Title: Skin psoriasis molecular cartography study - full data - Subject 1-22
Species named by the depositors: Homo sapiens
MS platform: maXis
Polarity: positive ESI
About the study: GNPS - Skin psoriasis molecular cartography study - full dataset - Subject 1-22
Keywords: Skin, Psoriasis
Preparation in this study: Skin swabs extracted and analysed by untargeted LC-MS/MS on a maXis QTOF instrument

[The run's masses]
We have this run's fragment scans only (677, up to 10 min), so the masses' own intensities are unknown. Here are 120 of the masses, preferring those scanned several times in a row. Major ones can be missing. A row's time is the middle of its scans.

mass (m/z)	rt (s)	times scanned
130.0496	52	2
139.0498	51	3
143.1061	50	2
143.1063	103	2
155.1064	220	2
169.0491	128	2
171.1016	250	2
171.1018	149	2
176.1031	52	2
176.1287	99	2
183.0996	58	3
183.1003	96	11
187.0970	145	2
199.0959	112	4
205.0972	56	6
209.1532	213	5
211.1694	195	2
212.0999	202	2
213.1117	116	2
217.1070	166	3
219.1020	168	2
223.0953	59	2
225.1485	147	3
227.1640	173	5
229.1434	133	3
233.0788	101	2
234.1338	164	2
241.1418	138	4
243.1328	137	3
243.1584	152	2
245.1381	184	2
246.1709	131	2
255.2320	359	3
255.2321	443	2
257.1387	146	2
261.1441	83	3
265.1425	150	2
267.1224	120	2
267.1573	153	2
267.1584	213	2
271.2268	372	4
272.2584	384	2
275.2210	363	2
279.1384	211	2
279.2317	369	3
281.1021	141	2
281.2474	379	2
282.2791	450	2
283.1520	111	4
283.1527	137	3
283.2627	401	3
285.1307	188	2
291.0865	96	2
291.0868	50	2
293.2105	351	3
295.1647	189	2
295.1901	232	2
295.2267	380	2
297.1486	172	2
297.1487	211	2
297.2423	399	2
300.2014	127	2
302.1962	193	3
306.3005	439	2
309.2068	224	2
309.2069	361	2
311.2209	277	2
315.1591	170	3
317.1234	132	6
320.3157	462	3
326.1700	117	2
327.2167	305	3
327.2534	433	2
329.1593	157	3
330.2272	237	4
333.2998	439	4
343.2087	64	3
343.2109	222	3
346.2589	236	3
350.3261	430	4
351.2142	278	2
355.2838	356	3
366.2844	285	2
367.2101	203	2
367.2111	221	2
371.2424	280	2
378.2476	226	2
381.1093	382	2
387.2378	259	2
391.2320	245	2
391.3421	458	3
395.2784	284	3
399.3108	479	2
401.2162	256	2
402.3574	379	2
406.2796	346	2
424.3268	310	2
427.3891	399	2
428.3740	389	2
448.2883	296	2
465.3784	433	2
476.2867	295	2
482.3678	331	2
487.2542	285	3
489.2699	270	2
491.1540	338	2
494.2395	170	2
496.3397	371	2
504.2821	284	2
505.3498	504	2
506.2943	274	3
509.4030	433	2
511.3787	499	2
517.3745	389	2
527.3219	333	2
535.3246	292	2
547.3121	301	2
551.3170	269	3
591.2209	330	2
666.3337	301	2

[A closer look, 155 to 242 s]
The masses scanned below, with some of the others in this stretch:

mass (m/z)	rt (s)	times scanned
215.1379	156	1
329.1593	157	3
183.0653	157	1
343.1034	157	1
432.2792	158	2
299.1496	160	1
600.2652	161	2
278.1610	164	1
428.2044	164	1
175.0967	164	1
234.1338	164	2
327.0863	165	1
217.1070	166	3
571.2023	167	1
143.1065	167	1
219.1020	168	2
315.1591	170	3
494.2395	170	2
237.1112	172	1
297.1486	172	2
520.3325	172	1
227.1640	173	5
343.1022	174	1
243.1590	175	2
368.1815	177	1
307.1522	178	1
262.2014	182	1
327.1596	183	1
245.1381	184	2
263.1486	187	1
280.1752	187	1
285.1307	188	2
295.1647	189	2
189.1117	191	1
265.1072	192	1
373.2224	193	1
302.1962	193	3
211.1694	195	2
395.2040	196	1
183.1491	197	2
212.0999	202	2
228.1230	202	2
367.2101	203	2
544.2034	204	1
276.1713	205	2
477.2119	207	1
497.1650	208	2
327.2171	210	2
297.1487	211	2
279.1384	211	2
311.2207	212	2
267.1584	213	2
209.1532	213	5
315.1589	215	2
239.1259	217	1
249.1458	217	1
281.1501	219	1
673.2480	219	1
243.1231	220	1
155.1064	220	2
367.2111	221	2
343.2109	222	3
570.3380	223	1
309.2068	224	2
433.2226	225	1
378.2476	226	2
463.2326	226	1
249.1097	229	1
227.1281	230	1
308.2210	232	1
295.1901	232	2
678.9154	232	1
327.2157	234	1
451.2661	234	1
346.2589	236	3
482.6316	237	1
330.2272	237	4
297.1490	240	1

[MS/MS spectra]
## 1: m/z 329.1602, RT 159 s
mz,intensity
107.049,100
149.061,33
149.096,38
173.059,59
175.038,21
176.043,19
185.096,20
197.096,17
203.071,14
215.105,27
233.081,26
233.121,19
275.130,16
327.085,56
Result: C16H25O7+; most likely C16H24O7 as [M+H]+. No structure assigned. Estimated probability 0.92.
Candidates for C16H24O7 [M+H]+, with the chance of each: Rhododendrin, CC(CCc1ccc(O)cc1)OC1OC(CO)C(O)C(O)C1O (0.47) | CC(O)CCc1ccc(OC2OC(CO)C(O)C(O)C2O)cc1 (0.10) | something else (0.43)
Fragment ions: 107.049 = C7H7O+ | 149.096 = C10H13O+ | 173.059 = C11H9O2+ | 175.038 = C10H7O3+ | 185.096 = C13H13O+ | 197.096 = C14H13O+ | 215.105 = C14H15O2+ | 233.081 = C13H13O4+

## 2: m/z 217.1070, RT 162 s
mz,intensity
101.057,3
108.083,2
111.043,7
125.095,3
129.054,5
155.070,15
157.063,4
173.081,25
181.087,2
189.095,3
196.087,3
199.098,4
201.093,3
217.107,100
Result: Tentatively Lactone G (AA-DEG), O=C1CCCCC(=O)OCCOCCO1 (C10H16O5, [M+H]+). A better scan would help confirm this. Estimated probability 0.58.
Candidates for C10H16O5 [M+H]+, with the chance of each: Lactone G (AA-DEG), O=C1CCCCC(=O)OCCOCCO1 (0.58) | something else (0.42)
Fragment ions: 111.043 = C6H7O2+ | 125.095 = C8H13O+ | 129.054 = C6H9O3+ | 155.070 = C8H11O3+ | 173.081 = C8H13O4+ | 181.087 = C10H13O3+ | 217.107 = C10H17O5+ (precursor)

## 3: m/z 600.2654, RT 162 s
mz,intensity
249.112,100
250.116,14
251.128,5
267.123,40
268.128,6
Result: C28H38O13, seen as [M+NH4]+. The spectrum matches Lyoniresinol 9'-glucoside, COc1cc(C2c3c(cc(OC)c(O)c3OC)CC(CO)C2COC2OC(CO)C(O)C(O)C2O)cc(OC)c1O (MSI level 2). Could also be COc1cc(C2c3cc(OC)c(OC4OC(CO)C(O)C(O)C4O)c(OC)c3CC(CO)C2CO)cc(OC)c1O.
Fragment ions: 249.112 = C14H17O4+ | 251.128 = C14H19O4+ | 267.123 = C14H19O5+

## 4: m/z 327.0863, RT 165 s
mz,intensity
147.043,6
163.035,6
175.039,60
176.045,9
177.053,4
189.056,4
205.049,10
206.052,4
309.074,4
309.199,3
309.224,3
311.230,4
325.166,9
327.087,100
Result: Composition C18H15O6+; not identified further. Estimated probability 0.98.
Fragment ions: 147.043 = C9H7O2+ | 175.039 = C10H7O3+ | 177.053 = C10H9O3+ | 205.049 = C11H9O4+ | 309.074 = C18H13O5+ | 327.087 = C18H15O6+ (precursor)

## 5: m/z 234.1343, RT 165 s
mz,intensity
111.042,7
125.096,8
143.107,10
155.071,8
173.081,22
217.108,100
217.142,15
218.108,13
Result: Elutes with scan 2, and the two masses fit one molecule, C10H16O5, as [M+H]+ there and [M+NH4]+ here. That would make the ion C10H20NO5+.
Fragment ions: 125.096 = C8H13O+ | 143.107 = C8H15O2+ | 155.071 = C8H11O3+ | 173.081 = C8H13O4+ | 217.108 = C10H17O5+

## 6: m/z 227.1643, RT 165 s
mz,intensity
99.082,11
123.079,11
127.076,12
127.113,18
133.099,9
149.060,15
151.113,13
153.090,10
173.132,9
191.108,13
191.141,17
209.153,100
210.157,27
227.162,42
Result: C13H23O3+; most likely C13H22O3 as [M+H]+. No structure assigned. Estimated probability 0.90.
Fragment ions: 123.079 = C8H11O+ | 127.076 = C7H11O2+ | 153.090 = C9H13O2+ | 173.132 = C13H17+ | 209.153 = C13H21O2+ | 227.162 = C13H23O3+ (precursor)

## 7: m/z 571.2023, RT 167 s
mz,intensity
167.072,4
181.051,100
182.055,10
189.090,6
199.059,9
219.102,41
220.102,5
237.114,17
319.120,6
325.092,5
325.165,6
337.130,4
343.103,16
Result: C26H35O14+; most likely C26H34O14 as [M+H]+. No structure assigned. Estimated probability 0.95.
Fragment ions: 181.051 = C9H9O4+ | 189.090 = C12H13O2+ | 199.059 = C9H11O5+ | 219.102 = C13H15O3+ | 237.114 = C13H17O4+ | 319.120 = C17H19O6+ | 325.092 = C15H17O8+ | 325.165 = C17H25O6+ | 337.130 = C17H21O7+ | 343.103 = C15H19O9+

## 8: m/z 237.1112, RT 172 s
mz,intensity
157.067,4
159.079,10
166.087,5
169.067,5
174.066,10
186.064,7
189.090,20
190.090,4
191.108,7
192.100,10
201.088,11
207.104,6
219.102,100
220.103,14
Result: Composition C13H17O4+; not identified further. This ion alone may not settle the call. Estimated probability 0.94.
Fragment ions: 159.079 = C11H11O+ | 189.090 = C12H13O2+ | 219.102 = C13H15O3+

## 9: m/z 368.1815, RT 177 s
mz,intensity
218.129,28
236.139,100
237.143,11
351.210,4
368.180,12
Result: C17H26N3O6+; most likely C17H25N3O6 as [M+H]+. No structure assigned. Estimated probability 0.91.
Candidates for C17H25N3O6 [M+H]+, with the chance of each: CCCCCC(O)c1cnc2ccn(C3OC(CO)C(O)C3O)c(=O)n12 (in silico) (0.15) | something else (0.85)
Fragment ions: 218.129 = C12H16N3O+ | 236.139 = C12H18N3O2+ | 368.180 = C17H26N3O6+ (precursor)

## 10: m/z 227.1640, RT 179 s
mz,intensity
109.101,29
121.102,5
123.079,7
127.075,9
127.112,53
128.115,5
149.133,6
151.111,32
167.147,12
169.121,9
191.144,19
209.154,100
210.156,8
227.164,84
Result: Composition C13H23O3+; not identified further. Estimated probability 1.00.
Fragment ions: 109.101 = C8H13+ | 121.102 = C9H13+ | 127.075 = C7H11O2+ | 127.112 = C8H15O+ | 149.133 = C11H17+ | 151.111 = C10H15O+ | 169.121 = C10H17O2+ | 191.144 = C13H19O+ | 209.154 = C13H21O2+ | 227.164 = C13H23O3+ (precursor)

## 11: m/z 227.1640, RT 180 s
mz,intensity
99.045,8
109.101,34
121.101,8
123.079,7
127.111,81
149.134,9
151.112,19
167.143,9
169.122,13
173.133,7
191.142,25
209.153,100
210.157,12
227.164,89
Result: Composition C13H23O3+; not identified further. Estimated probability 1.00.
Fragment ions: 99.045 = C5H7O2+ | 109.101 = C8H13+ | 121.101 = C9H13+ | 123.079 = C8H11O+ | 127.111 = C8H15O+ | 151.112 = C10H15O+ | 167.143 = C11H19O+ | 169.122 = C10H17O2+ | 173.133 = C13H17+ | 191.142 = C13H19O+ | 209.153 = C13H21O2+ | 227.164 = C13H23O3+ (precursor)

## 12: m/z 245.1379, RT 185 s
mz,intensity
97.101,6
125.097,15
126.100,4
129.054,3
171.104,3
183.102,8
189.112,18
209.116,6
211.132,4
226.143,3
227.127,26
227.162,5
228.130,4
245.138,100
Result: Composition C12H21O5+; not identified further. Estimated probability 0.96.
Fragment ions: 97.101 = C7H13+ | 125.097 = C8H13O+ | 129.054 = C6H9O3+ | 183.102 = C10H15O3+ | 189.112 = C9H17O4+ | 209.116 = C12H17O3+ | 227.127 = C12H19O4+ | 245.138 = C12H21O5+ (precursor)

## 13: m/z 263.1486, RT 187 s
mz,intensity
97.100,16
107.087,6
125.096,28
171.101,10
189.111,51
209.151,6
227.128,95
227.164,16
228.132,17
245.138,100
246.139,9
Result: A weak lead: MG 9:1;O2, C12H22O6, [M+H]+. Estimated probability 0.51.
Fragment ions: 97.100 = C7H13+ | 125.096 = C8H13O+ | 171.101 = C9H15O3+ | 189.111 = C9H17O4+ | 227.128 = C12H19O4+ | 245.138 = C12H21O5+

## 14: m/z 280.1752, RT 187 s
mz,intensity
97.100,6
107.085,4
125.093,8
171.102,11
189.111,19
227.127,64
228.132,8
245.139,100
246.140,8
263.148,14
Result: Appears at about the same time as scan 13, and the two masses fit one molecule, C12H22O6, as [M+H]+ there and [M+NH4]+ here. Level 3: C12H22O6 | [M+NH4]+ | MG 9:1;O2 or isomer.
Fragment ions: 107.085 = C8H11+ | 171.102 = C9H15O3+ | 227.127 = C12H19O4+ | 245.139 = C12H21O5+

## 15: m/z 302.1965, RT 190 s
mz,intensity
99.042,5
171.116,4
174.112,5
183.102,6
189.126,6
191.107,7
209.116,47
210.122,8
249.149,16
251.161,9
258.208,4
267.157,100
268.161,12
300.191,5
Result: C15H28NO5+; most likely C15H24O5 as [M+NH4]+. No structure assigned. Estimated probability 0.95.
Fragment ions: 171.116 = C13H15+ | 174.112 = C8H16NO3+ | 183.102 = C10H15O3+ | 189.126 = C13H17O+ | 191.107 = C12H15O2+ | 209.116 = C12H17O3+ | 249.149 = C15H21O3+ | 258.208 = C14H28NO3+ | 267.157 = C15H23O4+

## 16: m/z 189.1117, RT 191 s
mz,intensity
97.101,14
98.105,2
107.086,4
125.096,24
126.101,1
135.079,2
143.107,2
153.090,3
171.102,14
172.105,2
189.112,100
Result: Azelaic acid, C9H16O4, [M+H]+, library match (level 2). SMILES O=C(O)CCCCCCCC(=O)O.
Fragment ions: 97.101 = C7H13+ | 107.086 = C8H11+ | 125.096 = C8H13O+ | 135.079 = C9H11O+ | 143.107 = C8H15O2+ | 153.090 = C9H13O2+ | 171.102 = C9H15O3+ | 189.112 = C9H17O4+ (precursor)

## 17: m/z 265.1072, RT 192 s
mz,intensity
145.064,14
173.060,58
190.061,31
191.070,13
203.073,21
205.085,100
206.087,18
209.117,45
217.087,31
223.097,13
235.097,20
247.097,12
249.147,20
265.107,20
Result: Composition C14H17O5+; not identified further. Estimated probability 1.00.
Fragment ions: 145.064 = C10H9O+ | 173.060 = C11H9O2+ | 190.061 = C11H10O3+• | 191.070 = C11H11O3+ | 205.085 = C12H13O3+ | 209.117 = C12H17O3+ | 217.087 = C13H13O3+ | 223.097 = C12H15O4+ | 235.097 = C13H15O4+ | 247.097 = C14H15O4+ | 265.107 = C14H17O5+ (precursor)

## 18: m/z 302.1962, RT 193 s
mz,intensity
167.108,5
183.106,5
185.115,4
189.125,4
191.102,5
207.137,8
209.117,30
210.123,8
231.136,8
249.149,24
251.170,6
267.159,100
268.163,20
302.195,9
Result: C15H28NO5+; most likely C15H24O5 as [M+NH4]+. No structure assigned. Estimated probability 0.96.
Fragment ions: 167.108 = C10H15O2+ | 207.137 = C13H19O2+ | 209.117 = C12H17O3+ | 231.136 = C15H19O2+ | 249.149 = C15H21O3+ | 267.159 = C15H23O4+ | 302.195 = C15H28NO5+ (precursor)

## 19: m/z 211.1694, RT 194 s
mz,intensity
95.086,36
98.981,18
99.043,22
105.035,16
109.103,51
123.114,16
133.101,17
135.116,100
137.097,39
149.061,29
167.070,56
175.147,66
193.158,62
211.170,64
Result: Composition C13H23O2+; not identified further. May be an in-source fragment. Estimated probability 1.00.
Fragment ions: 95.086 = C7H11+ | 99.043 = C5H7O2+ | 133.101 = C10H13+ | 135.116 = C10H15+ | 175.147 = C13H19+ | 193.158 = C13H21O+ | 211.170 = C13H23O2+ (precursor)

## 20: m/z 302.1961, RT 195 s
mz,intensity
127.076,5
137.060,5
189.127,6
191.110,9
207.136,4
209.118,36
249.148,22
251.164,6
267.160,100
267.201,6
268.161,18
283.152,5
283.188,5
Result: C15H28NO5+; most likely C15H24O5 as [M+NH4]+. No structure assigned. Estimated probability 0.95.
Fragment ions: 127.076 = C7H11O2+ | 137.060 = C8H9O2+ | 189.127 = C13H17O+ | 207.136 = C13H19O2+ | 209.118 = C12H17O3+ | 249.148 = C15H21O3+ | 267.160 = C15H23O4+

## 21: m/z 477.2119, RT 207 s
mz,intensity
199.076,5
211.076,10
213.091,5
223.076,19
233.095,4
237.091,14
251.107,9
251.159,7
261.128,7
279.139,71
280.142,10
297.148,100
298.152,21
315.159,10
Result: C25H33O9+; most likely C25H32O9 as [M+H]+. No structure assigned. Estimated probability 0.98.
Fragment ions: 199.076 = C13H11O2+ | 211.076 = C14H11O2+ | 213.091 = C14H13O2+ | 223.076 = C15H11O2+ | 233.095 = C17H13O+ | 237.091 = C16H13O2+ | 251.107 = C17H15O2+ | 261.128 = C19H17O+ | 279.139 = C19H19O2+ | 297.148 = C19H21O3+ | 315.159 = C19H23O4+

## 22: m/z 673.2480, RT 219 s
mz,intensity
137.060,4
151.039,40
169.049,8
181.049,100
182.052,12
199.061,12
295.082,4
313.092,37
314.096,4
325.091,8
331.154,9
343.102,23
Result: Composition C34H41O14+; not identified further. Estimated probability 0.97.
Fragment ions: 137.060 = C8H9O2+ | 151.039 = C8H7O3+ | 169.049 = C8H9O4+ | 181.049 = C9H9O4+ | 199.061 = C9H11O5+ | 295.082 = C14H15O7+ | 313.092 = C14H17O8+ | 325.091 = C15H17O8+ | 331.154 = C19H23O5+ | 343.102 = C15H19O9+

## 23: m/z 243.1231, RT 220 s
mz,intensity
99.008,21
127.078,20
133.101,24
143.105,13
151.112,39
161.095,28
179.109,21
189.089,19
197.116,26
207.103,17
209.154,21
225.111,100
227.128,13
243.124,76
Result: Composition C12H19O5+; not identified further. Estimated probability 0.95.
Fragment ions: 99.008 = C4H3O3+ | 133.101 = C10H13+ | 151.112 = C10H15O+ | 189.089 = C12H13O2+ | 197.116 = C11H17O3+ | 207.103 = C12H15O3+ | 225.111 = C12H17O4+ | 243.124 = C12H19O5+ (precursor)

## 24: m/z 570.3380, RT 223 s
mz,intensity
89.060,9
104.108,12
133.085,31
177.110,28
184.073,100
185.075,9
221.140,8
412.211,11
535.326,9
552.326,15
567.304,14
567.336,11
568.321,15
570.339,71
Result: Mass differences fit H2O to 552.326. Small ions: 104.108 C5H14NO+, 89.060 C4H9O2+.

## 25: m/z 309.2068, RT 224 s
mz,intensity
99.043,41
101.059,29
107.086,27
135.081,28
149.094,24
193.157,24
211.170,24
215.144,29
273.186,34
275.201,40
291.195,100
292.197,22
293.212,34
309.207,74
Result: Composition C18H29O4+; not identified further. Estimated probability 0.90.
Fragment ions: 99.043 = C5H7O2+ | 101.059 = C5H9O2+ | 107.086 = C8H11+ | 135.081 = C9H11O+ | 193.157 = C13H21O+ | 211.170 = C13H23O2+ | 215.144 = C15H19O+ | 273.186 = C18H25O2+ | 291.195 = C18H27O3+ | 309.207 = C18H29O4+ (precursor)

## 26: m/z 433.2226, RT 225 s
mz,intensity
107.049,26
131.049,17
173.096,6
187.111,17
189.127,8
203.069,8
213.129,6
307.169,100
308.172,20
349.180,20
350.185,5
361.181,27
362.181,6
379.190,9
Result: C24H33O7+; most likely C24H32O7 as [M+H]+. No structure assigned. Estimated probability 0.99.
Fragment ions: 107.049 = C7H7O+ | 131.049 = C9H7O+ | 173.096 = C12H13O+ | 187.111 = C13H15O+ | 189.127 = C13H17O+ | 203.069 = C12H11O3+ | 307.169 = C21H23O2+ | 349.180 = C23H25O3+ | 361.181 = C24H25O3+ | 379.190 = C24H27O4+

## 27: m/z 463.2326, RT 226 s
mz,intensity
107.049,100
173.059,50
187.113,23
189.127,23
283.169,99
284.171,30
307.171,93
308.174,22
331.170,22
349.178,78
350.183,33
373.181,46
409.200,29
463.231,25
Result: C25H35O8+; most likely C25H34O8 as [M+H]+. No structure assigned. Estimated probability 0.97.
Candidates for C25H34O8 [M+H]+, with the chance of each: OCC1OC(OC(CCCCc2ccc(O)cc2)CCc2ccc(O)cc2)C(O)C(O)C1O (0.10) | something else (0.90)
Fragment ions: 107.049 = C7H7O+ | 173.059 = C11H9O2+ | 189.127 = C13H17O+ | 283.169 = C19H23O2+ | 331.170 = C23H23O2+ | 349.178 = C23H25O3+ | 373.181 = C25H25O3+ | 409.200 = C25H29O5+ | 463.231 = C25H35O8+ (precursor)

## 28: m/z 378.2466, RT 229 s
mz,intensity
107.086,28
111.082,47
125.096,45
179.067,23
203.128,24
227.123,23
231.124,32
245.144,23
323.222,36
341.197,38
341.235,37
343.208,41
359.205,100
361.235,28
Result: Mass differences fit H2O + NH3 to 343.208. Small ions: 107.086 C8H11+.

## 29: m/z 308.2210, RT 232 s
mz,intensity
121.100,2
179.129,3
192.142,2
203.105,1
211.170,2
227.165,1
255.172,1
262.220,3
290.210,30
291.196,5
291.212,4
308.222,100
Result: C18H30NO3+; most likely C18H29NO3 as [M+H]+. No structure assigned. Estimated probability 0.85.
Candidates for C18H29NO3 [M+H]+, with the chance of each: O=C(O)CC1(CN2CC3(CCCCC3)CC2=O)CCCCC1 (0.37) | something else (0.63)
Fragment ions: 121.100 = C9H13+ | 211.170 = C13H23O2+ | 227.165 = C13H23O3+ | 290.210 = C18H28NO2+ | 291.196 = C18H27O3+ | 308.222 = C18H30NO3+ (precursor)

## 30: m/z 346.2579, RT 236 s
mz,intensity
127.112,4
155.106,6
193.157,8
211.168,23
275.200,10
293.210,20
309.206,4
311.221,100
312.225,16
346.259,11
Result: C18H36NO5+; most likely C18H32O5 as [M+NH4]+. No structure assigned. Estimated probability 0.98.
Fragment ions: 127.112 = C8H15O+ | 155.106 = C9H15O2+ | 211.168 = C13H23O2+ | 275.200 = C18H27O2+ | 293.210 = C18H29O3+ | 311.221 = C18H31O4+ | 346.259 = C18H36NO5+ (precursor)

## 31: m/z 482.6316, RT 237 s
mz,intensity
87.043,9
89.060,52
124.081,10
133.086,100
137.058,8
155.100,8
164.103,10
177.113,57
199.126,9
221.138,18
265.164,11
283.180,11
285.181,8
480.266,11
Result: Small ions: 89.060 C4H9O2+, 87.043 C4H7O2+.

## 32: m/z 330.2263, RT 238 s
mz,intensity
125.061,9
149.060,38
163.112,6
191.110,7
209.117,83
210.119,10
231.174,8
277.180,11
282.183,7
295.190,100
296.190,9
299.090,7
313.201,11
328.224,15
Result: C17H32NO5+; most likely C17H28O5 as [M+NH4]+. No structure assigned. Estimated probability 0.94.
Fragment ions: 125.061 = C7H9O2+ | 149.060 = C9H9O2+ | 163.112 = C11H15O+ | 231.174 = C16H23O+ | 277.180 = C17H25O3+ | 295.190 = C17H27O4+ | 313.201 = C17H29O5+

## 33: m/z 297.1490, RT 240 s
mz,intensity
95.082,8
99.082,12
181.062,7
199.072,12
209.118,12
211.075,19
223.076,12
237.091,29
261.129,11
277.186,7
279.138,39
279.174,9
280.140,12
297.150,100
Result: C19H21O3+; most likely C19H20O3 as [M+H]+. No structure assigned. Estimated probability 0.91.
Fragment ions: 209.118 = C12H17O3+ | 211.075 = C14H11O2+ | 223.076 = C15H11O2+ | 237.091 = C16H13O2+ | 279.138 = C19H19O2+ | 297.150 = C19H21O3+ (precursor)

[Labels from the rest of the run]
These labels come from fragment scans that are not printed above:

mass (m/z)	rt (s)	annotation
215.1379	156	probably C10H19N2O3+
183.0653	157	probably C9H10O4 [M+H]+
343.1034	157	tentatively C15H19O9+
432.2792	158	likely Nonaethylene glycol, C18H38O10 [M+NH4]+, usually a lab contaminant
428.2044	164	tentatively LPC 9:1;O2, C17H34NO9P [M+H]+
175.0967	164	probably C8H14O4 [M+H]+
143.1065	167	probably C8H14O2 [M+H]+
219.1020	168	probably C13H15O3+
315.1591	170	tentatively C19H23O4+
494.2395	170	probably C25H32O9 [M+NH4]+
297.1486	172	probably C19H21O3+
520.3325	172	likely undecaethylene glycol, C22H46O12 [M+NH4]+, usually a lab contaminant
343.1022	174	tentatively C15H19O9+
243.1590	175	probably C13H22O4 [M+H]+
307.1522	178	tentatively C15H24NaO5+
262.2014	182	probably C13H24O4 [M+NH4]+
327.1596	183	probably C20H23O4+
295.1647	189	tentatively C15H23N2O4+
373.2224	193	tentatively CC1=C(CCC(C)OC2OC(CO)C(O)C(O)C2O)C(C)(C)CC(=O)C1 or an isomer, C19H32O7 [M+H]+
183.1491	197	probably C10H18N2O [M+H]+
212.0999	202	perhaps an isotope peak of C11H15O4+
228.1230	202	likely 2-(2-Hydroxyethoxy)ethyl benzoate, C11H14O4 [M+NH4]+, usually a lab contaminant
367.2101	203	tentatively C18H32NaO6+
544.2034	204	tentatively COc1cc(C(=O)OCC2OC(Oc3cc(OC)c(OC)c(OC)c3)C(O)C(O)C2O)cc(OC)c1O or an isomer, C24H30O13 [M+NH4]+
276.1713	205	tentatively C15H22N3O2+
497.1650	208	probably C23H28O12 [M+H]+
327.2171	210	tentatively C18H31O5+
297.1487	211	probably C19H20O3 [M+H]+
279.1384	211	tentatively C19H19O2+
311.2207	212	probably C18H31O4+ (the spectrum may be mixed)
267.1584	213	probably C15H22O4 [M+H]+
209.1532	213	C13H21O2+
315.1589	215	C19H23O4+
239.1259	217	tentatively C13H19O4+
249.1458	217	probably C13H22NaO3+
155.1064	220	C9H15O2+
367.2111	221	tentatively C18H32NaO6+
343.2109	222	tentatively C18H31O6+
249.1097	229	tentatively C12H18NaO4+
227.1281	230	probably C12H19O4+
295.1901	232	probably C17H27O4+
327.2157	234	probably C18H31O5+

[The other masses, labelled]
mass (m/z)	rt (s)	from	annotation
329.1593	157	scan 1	probably C16H24O7 [M+H]+
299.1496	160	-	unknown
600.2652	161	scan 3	putatively Lyoniresinol 9'-glucoside or an isomer, C28H38O13 [M+NH4]+
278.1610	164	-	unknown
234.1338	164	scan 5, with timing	probably [M+NH4]+ of the molecule that gives 217.1070 (tentatively Lactone G (AA-DEG)), usually a lab contaminant
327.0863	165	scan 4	C18H15O6+
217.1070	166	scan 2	tentatively Lactone G (AA-DEG), C10H16O5 [M+H]+, usually a lab contaminant
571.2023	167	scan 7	probably C26H34O14 [M+H]+
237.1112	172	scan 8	probably C13H17O4+
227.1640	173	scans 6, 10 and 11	probably C13H22O3 [M+H]+
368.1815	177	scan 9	probably C17H25N3O6 [M+H]+
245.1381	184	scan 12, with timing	probably [M+H-H2O]+ of the molecule that gives 263.1486 (tentatively MG 9:1;O2)
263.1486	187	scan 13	tentatively MG 9:1;O2, C12H22O6 [M+H]+
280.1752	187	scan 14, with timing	probably [M+NH4]+ of the molecule that gives 263.1486 (tentatively MG 9:1;O2)
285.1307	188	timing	probably [M+Na]+ of the molecule that gives 263.1486 (tentatively MG 9:1;O2)
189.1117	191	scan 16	putatively Azelaic acid, C9H16O4 [M+H]+
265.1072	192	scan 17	C14H17O5+
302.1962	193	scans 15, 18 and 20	probably C15H24O5 [M+NH4]+
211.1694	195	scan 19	C13H23O2+
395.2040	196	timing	probably [M+Na]+ of the molecule that gives 373.2224 (C19H32O7)
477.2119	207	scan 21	probably C25H32O9 [M+H]+
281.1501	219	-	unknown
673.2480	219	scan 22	C34H41O14+
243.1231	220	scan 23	C12H19O5+
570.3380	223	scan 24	unknown
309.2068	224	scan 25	C18H29O4+
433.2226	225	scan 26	probably C24H32O7 [M+H]+
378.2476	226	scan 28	unknown
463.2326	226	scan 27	probably C25H34O8 [M+H]+
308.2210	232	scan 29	probably C18H29NO3 [M+H]+
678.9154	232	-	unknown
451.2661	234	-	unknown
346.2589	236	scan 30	probably C18H32O5 [M+NH4]+
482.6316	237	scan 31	unknown
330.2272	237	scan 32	probably C17H28O5 [M+NH4]+
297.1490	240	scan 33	probably C19H20O3 [M+H]+

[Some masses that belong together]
- At 166 s, 2 masses probably come from one molecule, tentatively Lactone G (AA-DEG) (C10H16O5), usually a lab contaminant: 217.1070 [M+H]+ and 234.1338 [M+NH4]+.
- At 187 s, 4 masses probably come from one molecule, tentatively MG 9:1;O2 (C12H22O6): 263.1486 [M+H]+, 285.1307 [M+Na]+, 280.1752 [M+NH4]+ and 245.1381 [M+H-H2O]+.
- At 193 s, 2 masses probably come from one molecule, tentatively CC1=C(CCC(C)OC2OC(CO)C(O)C(O)C2O)C(C)(C)CC(=O)C1 or an isomer (C19H32O7): 373.2224 [M+H]+ and 395.2040 [M+Na]+.